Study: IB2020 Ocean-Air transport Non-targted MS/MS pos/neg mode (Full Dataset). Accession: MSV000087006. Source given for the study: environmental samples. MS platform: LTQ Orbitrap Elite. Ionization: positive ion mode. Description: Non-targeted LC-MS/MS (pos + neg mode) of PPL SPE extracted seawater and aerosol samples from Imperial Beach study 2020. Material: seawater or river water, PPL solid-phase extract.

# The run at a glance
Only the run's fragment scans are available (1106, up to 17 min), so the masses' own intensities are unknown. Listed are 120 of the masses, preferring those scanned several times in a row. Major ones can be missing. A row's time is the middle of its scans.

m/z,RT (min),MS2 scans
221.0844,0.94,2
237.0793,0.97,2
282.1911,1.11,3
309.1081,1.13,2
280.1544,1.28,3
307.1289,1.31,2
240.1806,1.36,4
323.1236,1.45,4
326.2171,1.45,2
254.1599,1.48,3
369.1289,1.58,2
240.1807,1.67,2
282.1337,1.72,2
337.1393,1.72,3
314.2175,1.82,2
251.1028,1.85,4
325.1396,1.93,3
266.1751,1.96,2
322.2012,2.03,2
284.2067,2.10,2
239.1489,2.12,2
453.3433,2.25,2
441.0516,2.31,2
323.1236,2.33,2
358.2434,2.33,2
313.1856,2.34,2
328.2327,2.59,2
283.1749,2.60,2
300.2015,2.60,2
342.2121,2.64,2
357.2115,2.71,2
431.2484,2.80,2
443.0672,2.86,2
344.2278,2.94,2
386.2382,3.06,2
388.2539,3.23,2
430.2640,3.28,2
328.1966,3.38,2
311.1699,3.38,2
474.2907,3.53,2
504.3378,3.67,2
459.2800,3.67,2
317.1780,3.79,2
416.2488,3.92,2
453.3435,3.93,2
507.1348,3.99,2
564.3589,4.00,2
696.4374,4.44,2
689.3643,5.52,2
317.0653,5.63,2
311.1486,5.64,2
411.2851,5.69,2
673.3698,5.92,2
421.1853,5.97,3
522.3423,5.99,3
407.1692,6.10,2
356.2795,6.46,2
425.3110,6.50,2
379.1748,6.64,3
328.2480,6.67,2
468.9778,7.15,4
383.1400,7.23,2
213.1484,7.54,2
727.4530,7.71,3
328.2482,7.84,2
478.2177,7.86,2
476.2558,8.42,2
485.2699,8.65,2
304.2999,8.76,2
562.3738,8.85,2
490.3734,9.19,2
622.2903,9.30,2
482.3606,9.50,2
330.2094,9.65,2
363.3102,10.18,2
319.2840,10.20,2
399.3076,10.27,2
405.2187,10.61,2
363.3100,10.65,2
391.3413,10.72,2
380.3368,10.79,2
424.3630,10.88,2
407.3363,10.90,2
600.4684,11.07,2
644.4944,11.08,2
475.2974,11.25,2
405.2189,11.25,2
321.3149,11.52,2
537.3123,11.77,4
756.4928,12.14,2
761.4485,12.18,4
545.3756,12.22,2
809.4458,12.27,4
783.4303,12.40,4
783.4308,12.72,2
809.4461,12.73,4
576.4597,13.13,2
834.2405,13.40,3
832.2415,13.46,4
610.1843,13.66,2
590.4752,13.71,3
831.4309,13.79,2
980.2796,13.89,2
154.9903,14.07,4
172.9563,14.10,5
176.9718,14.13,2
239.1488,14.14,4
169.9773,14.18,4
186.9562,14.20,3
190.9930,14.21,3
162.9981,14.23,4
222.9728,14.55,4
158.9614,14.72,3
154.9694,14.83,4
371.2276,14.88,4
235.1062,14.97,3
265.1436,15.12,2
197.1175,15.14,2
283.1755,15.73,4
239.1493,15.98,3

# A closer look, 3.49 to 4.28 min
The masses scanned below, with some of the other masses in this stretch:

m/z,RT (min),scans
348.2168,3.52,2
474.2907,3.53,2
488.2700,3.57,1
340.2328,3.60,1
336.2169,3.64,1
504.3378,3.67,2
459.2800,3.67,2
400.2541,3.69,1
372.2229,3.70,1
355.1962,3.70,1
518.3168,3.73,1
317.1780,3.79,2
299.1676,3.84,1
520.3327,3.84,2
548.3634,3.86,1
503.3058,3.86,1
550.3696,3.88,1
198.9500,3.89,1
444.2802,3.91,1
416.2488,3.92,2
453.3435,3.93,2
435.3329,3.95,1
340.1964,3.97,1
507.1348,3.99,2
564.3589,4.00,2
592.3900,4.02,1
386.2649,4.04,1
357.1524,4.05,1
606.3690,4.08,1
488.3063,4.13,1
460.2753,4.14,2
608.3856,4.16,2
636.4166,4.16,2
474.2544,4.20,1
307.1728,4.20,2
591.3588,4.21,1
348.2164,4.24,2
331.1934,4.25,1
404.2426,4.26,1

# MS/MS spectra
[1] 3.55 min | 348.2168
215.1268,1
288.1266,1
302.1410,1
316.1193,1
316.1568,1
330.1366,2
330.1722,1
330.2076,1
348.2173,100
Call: Ion formula probably C20H30NO4+. This scan alone may not settle the call.

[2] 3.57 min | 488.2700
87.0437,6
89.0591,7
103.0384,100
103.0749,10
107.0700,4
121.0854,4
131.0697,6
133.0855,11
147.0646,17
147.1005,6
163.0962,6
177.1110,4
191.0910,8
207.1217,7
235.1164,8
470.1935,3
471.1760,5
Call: Fragment formulas: 147.0646 C6H11O4+, 133.0855 C6H13O3+, 103.0749 C5H11O2+, 103.0384 C4H7O3+. C20H42NO12+; most likely C20H38O12 as [M+NH4]+. No structure assigned. Likely class: Carboxylic acids and derivatives.
Ranked candidates for C20H38O12 [M+NH4]+: CCOC(=O)COCCOCCOCCOCCOCCOCCOCCOCC(=O)O (in silico) 15% | COC(=O)CCOCCOCCOCCOCCOCCOCCOCCOCC(=O)O 13% | COC(=O)COCCOCCOCCOCCOCCOCCOCCOCC(=O)OC 4% | CC(=O)OCCOCCOCCOCCOCCOCCOCCOCCOCC(=O)O 3% | other 65%

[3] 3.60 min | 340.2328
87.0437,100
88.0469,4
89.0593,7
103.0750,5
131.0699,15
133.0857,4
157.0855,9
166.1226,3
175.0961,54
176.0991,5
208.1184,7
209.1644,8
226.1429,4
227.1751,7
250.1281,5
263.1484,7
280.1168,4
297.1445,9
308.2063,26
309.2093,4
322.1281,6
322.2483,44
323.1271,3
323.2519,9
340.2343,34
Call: Ion formula probably C15H34NO7+. This scan alone may not settle the call.

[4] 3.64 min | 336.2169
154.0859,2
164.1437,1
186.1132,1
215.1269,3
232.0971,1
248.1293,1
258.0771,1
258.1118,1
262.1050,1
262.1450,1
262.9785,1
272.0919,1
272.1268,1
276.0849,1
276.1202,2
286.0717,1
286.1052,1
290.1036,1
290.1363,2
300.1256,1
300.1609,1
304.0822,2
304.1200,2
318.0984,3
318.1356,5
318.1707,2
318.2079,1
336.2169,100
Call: Probably not a sample metabolite as such: calcium adduct ion, CaC13H34N3O4+.

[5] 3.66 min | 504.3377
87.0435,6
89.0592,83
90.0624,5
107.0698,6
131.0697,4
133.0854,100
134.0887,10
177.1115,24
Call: Fragments: 177.1115 C8H17O4+, 133.0854 C6H13O3+, 89.0592 C4H9O2+. [M+NH4]+ of C22H46O11; best candidate, uncertain: CCOCCOCCOCCOCCOCCOCCOCCOCCOCCOCCO. Likely class: Organooxygen compounds.
Ranked candidates for C22H46O11 [M+NH4]+: CCOCCOCCOCCOCCOCCOCCOCCOCCOCCOCCO 63% | OCCOCCOCCOCCOCCCCOCCOCCOCCOCCOCCO 3% | other 34%

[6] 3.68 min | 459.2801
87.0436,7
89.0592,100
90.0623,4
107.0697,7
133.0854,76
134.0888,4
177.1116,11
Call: Assigned ions: 177.1116 C8H17O4+, 133.0854 C6H13O3+, 107.0697 C4H11O3+, 89.0592 C4H9O2+, 87.0436 C4H7O2+. Likely decaethylene glycol, OCCOCCOCCOCCOCCOCCOCCOCCOCCOCCO (C20H42O11, [M+H]+). Likely class: Organooxygen compounds.
Ranked candidates for C20H42O11 [M+H]+: decaethylene glycol, OCCOCCOCCOCCOCCOCCOCCOCCOCCOCCO 72% | other 28%

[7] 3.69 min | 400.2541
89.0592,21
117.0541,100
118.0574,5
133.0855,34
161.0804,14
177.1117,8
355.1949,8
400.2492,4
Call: C17H38NO9+; most likely C17H34O9 as [M+NH4]+. No structure assigned. Likely class: Carboxylic acids and derivatives.
Ranked candidates for C17H34O9 [M+NH4]+: CCOCCOCCOCCOCCOCCOCCOCC(=O)OC 50% | CCOC(=O)CCOCCOCCOCCOCCOCCOCCO 14% | other 36%

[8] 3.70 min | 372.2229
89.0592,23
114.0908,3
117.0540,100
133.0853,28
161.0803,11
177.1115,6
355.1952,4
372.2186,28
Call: Assigned product ions: 177.1115 C8H17O4+, 161.0803 C7H13O4+, 133.0853 C6H13O3+, 117.0540 C5H9O3+, 89.0592 C4H9O2+. Likely COC(=O)COCCOCCOCCOCCOCCOCCO (C15H30O9, [M+NH4]+). Likely class: Carboxylic acids and derivatives.
Ranked candidates for C15H30O9 [M+NH4]+: COC(=O)COCCOCCOCCOCCOCCOCCO 73% | O=C(O)CCOCCOCCOCCOCCOCCOCCO 5% | other 22%

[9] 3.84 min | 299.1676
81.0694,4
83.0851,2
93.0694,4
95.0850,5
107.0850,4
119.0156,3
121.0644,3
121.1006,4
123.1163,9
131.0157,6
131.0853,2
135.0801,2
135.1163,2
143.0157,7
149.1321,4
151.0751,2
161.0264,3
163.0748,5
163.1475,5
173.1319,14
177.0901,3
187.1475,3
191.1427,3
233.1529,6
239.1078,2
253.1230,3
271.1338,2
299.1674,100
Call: Peaks explained: 173.1319 C13H17+, 123.1163 C9H15+. Ion formula probably C16H27O3S+.

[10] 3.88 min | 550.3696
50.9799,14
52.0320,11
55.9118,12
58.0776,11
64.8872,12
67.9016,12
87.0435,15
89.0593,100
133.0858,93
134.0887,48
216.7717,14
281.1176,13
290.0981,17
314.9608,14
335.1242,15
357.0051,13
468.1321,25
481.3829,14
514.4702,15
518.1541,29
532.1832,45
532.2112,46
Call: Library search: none. No formula scored well. By mass alone: 89.0593 C4H9O2+, 87.0435 C4H7O2+. Often a marker: 89.0593 (polyethylene glycol unit); isomers are possible.

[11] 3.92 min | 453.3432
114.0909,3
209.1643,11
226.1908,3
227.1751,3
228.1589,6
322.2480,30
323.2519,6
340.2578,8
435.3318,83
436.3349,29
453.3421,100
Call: Fragment formulas: 435.3318 C24H43N4O3+, 340.2578 C18H34N3O3+, 322.2480 C18H32N3O2+, 228.1589 C12H22NO3+, 209.1643 C12H21N2O+. [M+H]+ of C24H44N4O4; best candidate, uncertain: O=C1CCCCCNC(=O)CCCCCNC(=O)CCCCCNC(=O)CCCCCN1. Likely class: Lactams.
Ranked candidates for C24H44N4O4 [M+H]+: O=C1CCCCCNC(=O)CCCCCNC(=O)CCCCCNC(=O)CCCCCN1 65% | other 35%

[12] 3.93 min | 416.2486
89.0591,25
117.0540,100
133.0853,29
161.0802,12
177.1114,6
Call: Likely COC(=O)COCCOCCOCCOCCOCCOCCOCCO (C17H34O10, [M+NH4]+). Likely class: Carboxylic acids and derivatives.
Ranked candidates for C17H34O10 [M+NH4]+: COC(=O)COCCOCCOCCOCCOCCOCCOCCO 70% | O=C(O)CCOCCOCCOCCOCCOCCOCCOCCO 4% | other 26%

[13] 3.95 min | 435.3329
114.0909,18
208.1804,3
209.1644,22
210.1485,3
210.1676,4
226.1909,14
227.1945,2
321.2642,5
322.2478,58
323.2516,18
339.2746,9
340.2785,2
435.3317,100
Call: Elutes with scan 11, and the two masses fit one molecule, C24H44N4O4, as [M+H]+ there and [M+H-H2O]+ here. That would make the ion C24H43N4O3+.

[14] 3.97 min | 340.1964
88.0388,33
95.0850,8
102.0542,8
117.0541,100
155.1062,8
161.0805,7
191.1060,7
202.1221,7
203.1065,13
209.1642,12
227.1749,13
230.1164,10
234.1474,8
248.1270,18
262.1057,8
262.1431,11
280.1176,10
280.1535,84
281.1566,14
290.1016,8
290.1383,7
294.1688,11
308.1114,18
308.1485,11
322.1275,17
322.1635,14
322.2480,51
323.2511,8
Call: Ion formula probably C14H30NO8+.

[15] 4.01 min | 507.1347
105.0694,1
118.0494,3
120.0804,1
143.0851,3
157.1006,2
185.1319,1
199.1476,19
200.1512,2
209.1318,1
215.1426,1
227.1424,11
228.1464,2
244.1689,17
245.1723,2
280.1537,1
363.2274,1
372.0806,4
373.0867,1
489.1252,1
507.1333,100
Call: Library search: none. No formula scored well. By mass alone: 157.1006 C12H13+, 143.0851 C11H11+, 118.0494 C4H8NO3+.

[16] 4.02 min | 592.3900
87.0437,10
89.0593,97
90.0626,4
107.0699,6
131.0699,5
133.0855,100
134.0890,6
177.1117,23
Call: C26H58NO13+; most likely C26H54O13 as [M+NH4]+. No structure assigned. Likely class: Organooxygen compounds.
Ranked candidates for C26H54O13 [M+NH4]+: CCOCCOCCOCCOCCOCCOCCOCCOCCOCCOCCOCCOCCO 43% | OCCOCCOCCOCCOCCOCCCCOCCOCCOCCOCCOCCOCCO 5% | other 52%

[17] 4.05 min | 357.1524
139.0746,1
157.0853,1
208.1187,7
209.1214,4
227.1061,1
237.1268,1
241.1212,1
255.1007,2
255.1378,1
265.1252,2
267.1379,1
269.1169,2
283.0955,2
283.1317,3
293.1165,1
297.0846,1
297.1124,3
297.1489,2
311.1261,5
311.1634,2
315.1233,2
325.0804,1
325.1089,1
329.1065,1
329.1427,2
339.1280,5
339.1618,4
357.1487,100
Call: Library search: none. No formula scored well. By mass alone: 157.0853 C8H13O3+, 139.0746 C8H11O2+.

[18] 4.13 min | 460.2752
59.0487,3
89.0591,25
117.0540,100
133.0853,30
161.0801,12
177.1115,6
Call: Likely COC(=O)COCCOCCOCCOCCOCCOCCOCCOCCO (C19H38O11, [M+NH4]+). Likely class: Carboxylic acids and derivatives.
Ranked candidates for C19H38O11 [M+NH4]+: COC(=O)COCCOCCOCCOCCOCCOCCOCCOCCO 74% | O=C(O)CCOCCOCCOCCOCCOCCOCCOCCOCCO 5% | other 21%

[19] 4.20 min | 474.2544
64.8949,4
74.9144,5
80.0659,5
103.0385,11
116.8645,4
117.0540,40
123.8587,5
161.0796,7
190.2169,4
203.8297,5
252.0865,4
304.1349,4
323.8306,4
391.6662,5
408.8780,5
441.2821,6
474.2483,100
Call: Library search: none. Ranked ion formulas (unconfirmed): C19H40NO12+ 0.08. By mass alone: 117.0540 C5H9O3+, 103.0385 C4H7O3+.

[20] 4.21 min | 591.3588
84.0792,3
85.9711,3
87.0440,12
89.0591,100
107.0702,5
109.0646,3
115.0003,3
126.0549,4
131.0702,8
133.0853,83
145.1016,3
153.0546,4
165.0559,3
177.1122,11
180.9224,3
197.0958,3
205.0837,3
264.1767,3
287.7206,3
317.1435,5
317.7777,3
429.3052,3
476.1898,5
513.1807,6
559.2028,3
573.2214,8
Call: Fragment formulas: 133.0853 C6H13O3+, 89.0591 C4H9O2+. Likely HO-PEG13-OH, OCCOCCOCCOCCOCCOCCOCCOCCOCCOCCOCCOCCOCCO (C26H54O14, [M+H]+). Likely class: Organooxygen compounds.
Ranked candidates for C26H54O14 [M+H]+: HO-PEG13-OH, OCCOCCOCCOCCOCCOCCOCCOCCOCCOCCOCCOCCOCCO 77% | other 23%

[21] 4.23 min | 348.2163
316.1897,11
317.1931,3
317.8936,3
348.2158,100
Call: Ion formula probably C20H30NO4+.

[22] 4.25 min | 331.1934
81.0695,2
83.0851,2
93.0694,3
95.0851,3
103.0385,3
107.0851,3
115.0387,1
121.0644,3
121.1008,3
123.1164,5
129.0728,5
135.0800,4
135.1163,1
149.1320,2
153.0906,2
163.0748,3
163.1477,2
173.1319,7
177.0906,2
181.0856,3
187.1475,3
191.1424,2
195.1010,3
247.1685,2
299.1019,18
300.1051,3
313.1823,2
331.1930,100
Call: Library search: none. No formula scored well. By mass alone: 173.1319 C13H17+, 123.1164 C9H15+, 121.1008 C9H13+, 107.0851 C8H11+, 103.0385 C4H7O3+.

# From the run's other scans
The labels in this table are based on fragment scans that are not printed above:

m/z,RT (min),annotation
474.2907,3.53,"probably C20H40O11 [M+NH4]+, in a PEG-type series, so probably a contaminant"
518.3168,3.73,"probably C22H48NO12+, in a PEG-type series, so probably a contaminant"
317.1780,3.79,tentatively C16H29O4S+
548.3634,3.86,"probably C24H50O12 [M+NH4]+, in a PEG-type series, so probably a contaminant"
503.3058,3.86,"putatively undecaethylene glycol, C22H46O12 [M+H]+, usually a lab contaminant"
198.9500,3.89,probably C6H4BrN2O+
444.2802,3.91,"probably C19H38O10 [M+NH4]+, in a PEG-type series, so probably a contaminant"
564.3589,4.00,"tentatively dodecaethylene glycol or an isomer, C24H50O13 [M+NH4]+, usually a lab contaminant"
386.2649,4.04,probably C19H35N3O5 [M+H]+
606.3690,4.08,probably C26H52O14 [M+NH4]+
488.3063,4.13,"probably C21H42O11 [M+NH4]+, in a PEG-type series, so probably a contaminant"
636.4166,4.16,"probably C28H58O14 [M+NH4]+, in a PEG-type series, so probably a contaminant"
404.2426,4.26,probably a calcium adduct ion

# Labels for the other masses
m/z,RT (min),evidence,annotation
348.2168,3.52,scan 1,tentatively C20H30NO4+
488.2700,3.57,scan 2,probably C20H38O12 [M+NH4]+
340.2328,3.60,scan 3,tentatively C15H34NO7+
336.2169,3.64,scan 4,probably a calcium adduct ion
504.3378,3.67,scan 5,"tentatively CCOCCOCCOCCOCCOCCOCCOCCOCCOCCOCCO, C22H46O11 [M+NH4]+, usually a lab contaminant"
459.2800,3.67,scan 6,"likely decaethylene glycol, C20H42O11 [M+H]+, usually a lab contaminant"
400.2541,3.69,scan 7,"probably C17H34O9 [M+NH4]+, in a PEG-type series, so probably a contaminant"
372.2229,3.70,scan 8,"likely COC(=O)COCCOCCOCCOCCOCCOCCO, C15H30O9 [M+NH4]+, usually a lab contaminant"
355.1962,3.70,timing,"probably [M+H]+ of the molecule that gives 372.2229 (likely COC(=O)COCCOCCOCCOCCOCCOCCO), usually a lab contaminant"
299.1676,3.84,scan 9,tentatively C16H27O3S+
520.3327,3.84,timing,"probably [M+NH4]+ of the molecule that gives 503.3058 (putatively undecaethylene glycol), usually a lab contaminant"
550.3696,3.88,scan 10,unlabelled
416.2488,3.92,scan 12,"likely COC(=O)COCCOCCOCCOCCOCCOCCOCCO, C17H34O10 [M+NH4]+, usually a lab contaminant"
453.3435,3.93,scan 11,"tentatively O=C1CCCCCNC(=O)CCCCCNC(=O)CCCCCNC(=O)CCCCCN1, C24H44N4O4 [M+H]+, usually a lab contaminant"
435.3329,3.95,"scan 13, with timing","probably [M+H-H2O]+ of the molecule that gives 453.3435 (tentatively O=C1CCCCCNC(=O)CCCCCNC(=O)CCCCCNC(=O)CCCCCN1), usually a lab contaminant"
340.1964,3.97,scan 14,tentatively C14H30NO8+
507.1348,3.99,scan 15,unlabelled
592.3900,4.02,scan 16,"probably C26H54O13 [M+NH4]+, in a PEG-type series, so probably a contaminant"
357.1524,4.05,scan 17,unlabelled
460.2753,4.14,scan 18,"likely COC(=O)COCCOCCOCCOCCOCCOCCOCCOCCO, C19H38O11 [M+NH4]+, usually a lab contaminant"
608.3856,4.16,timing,"probably [M+NH4]+ of the molecule that gives 591.3588 (likely HO-PEG13-OH), usually a lab contaminant"
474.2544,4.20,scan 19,unlabelled
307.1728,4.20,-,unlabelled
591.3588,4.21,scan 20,"likely HO-PEG13-OH, C26H54O14 [M+H]+, usually a lab contaminant"
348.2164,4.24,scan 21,tentatively C20H30NO4+
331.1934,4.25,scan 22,unlabelled

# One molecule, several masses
- At 3.70 min, 2 masses probably come from one molecule, likely COC(=O)COCCOCCOCCOCCOCCOCCO (C15H30O9), usually a lab contaminant: 372.2229 [M+NH4]+ and 355.1962 [M+H]+.
- At 3.86 min, 2 masses probably come from one molecule, putatively undecaethylene glycol (C22H46O12), usually a lab contaminant: 503.3058 [M+H]+ and 520.3327 [M+NH4]+.
- At 3.93 min, 2 masses probably come from one molecule, tentatively O=C1CCCCCNC(=O)CCCCCNC(=O)CCCCCNC(=O)CCCCCN1 (C24H44N4O4), usually a lab contaminant: 453.3435 [M+H]+ and 435.3329 [M+H-H2O]+.
- At 4.21 min, 2 masses probably come from one molecule, likely HO-PEG13-OH (C26H54O14), usually a lab contaminant: 591.3588 [M+H]+ and 608.3856 [M+NH4]+.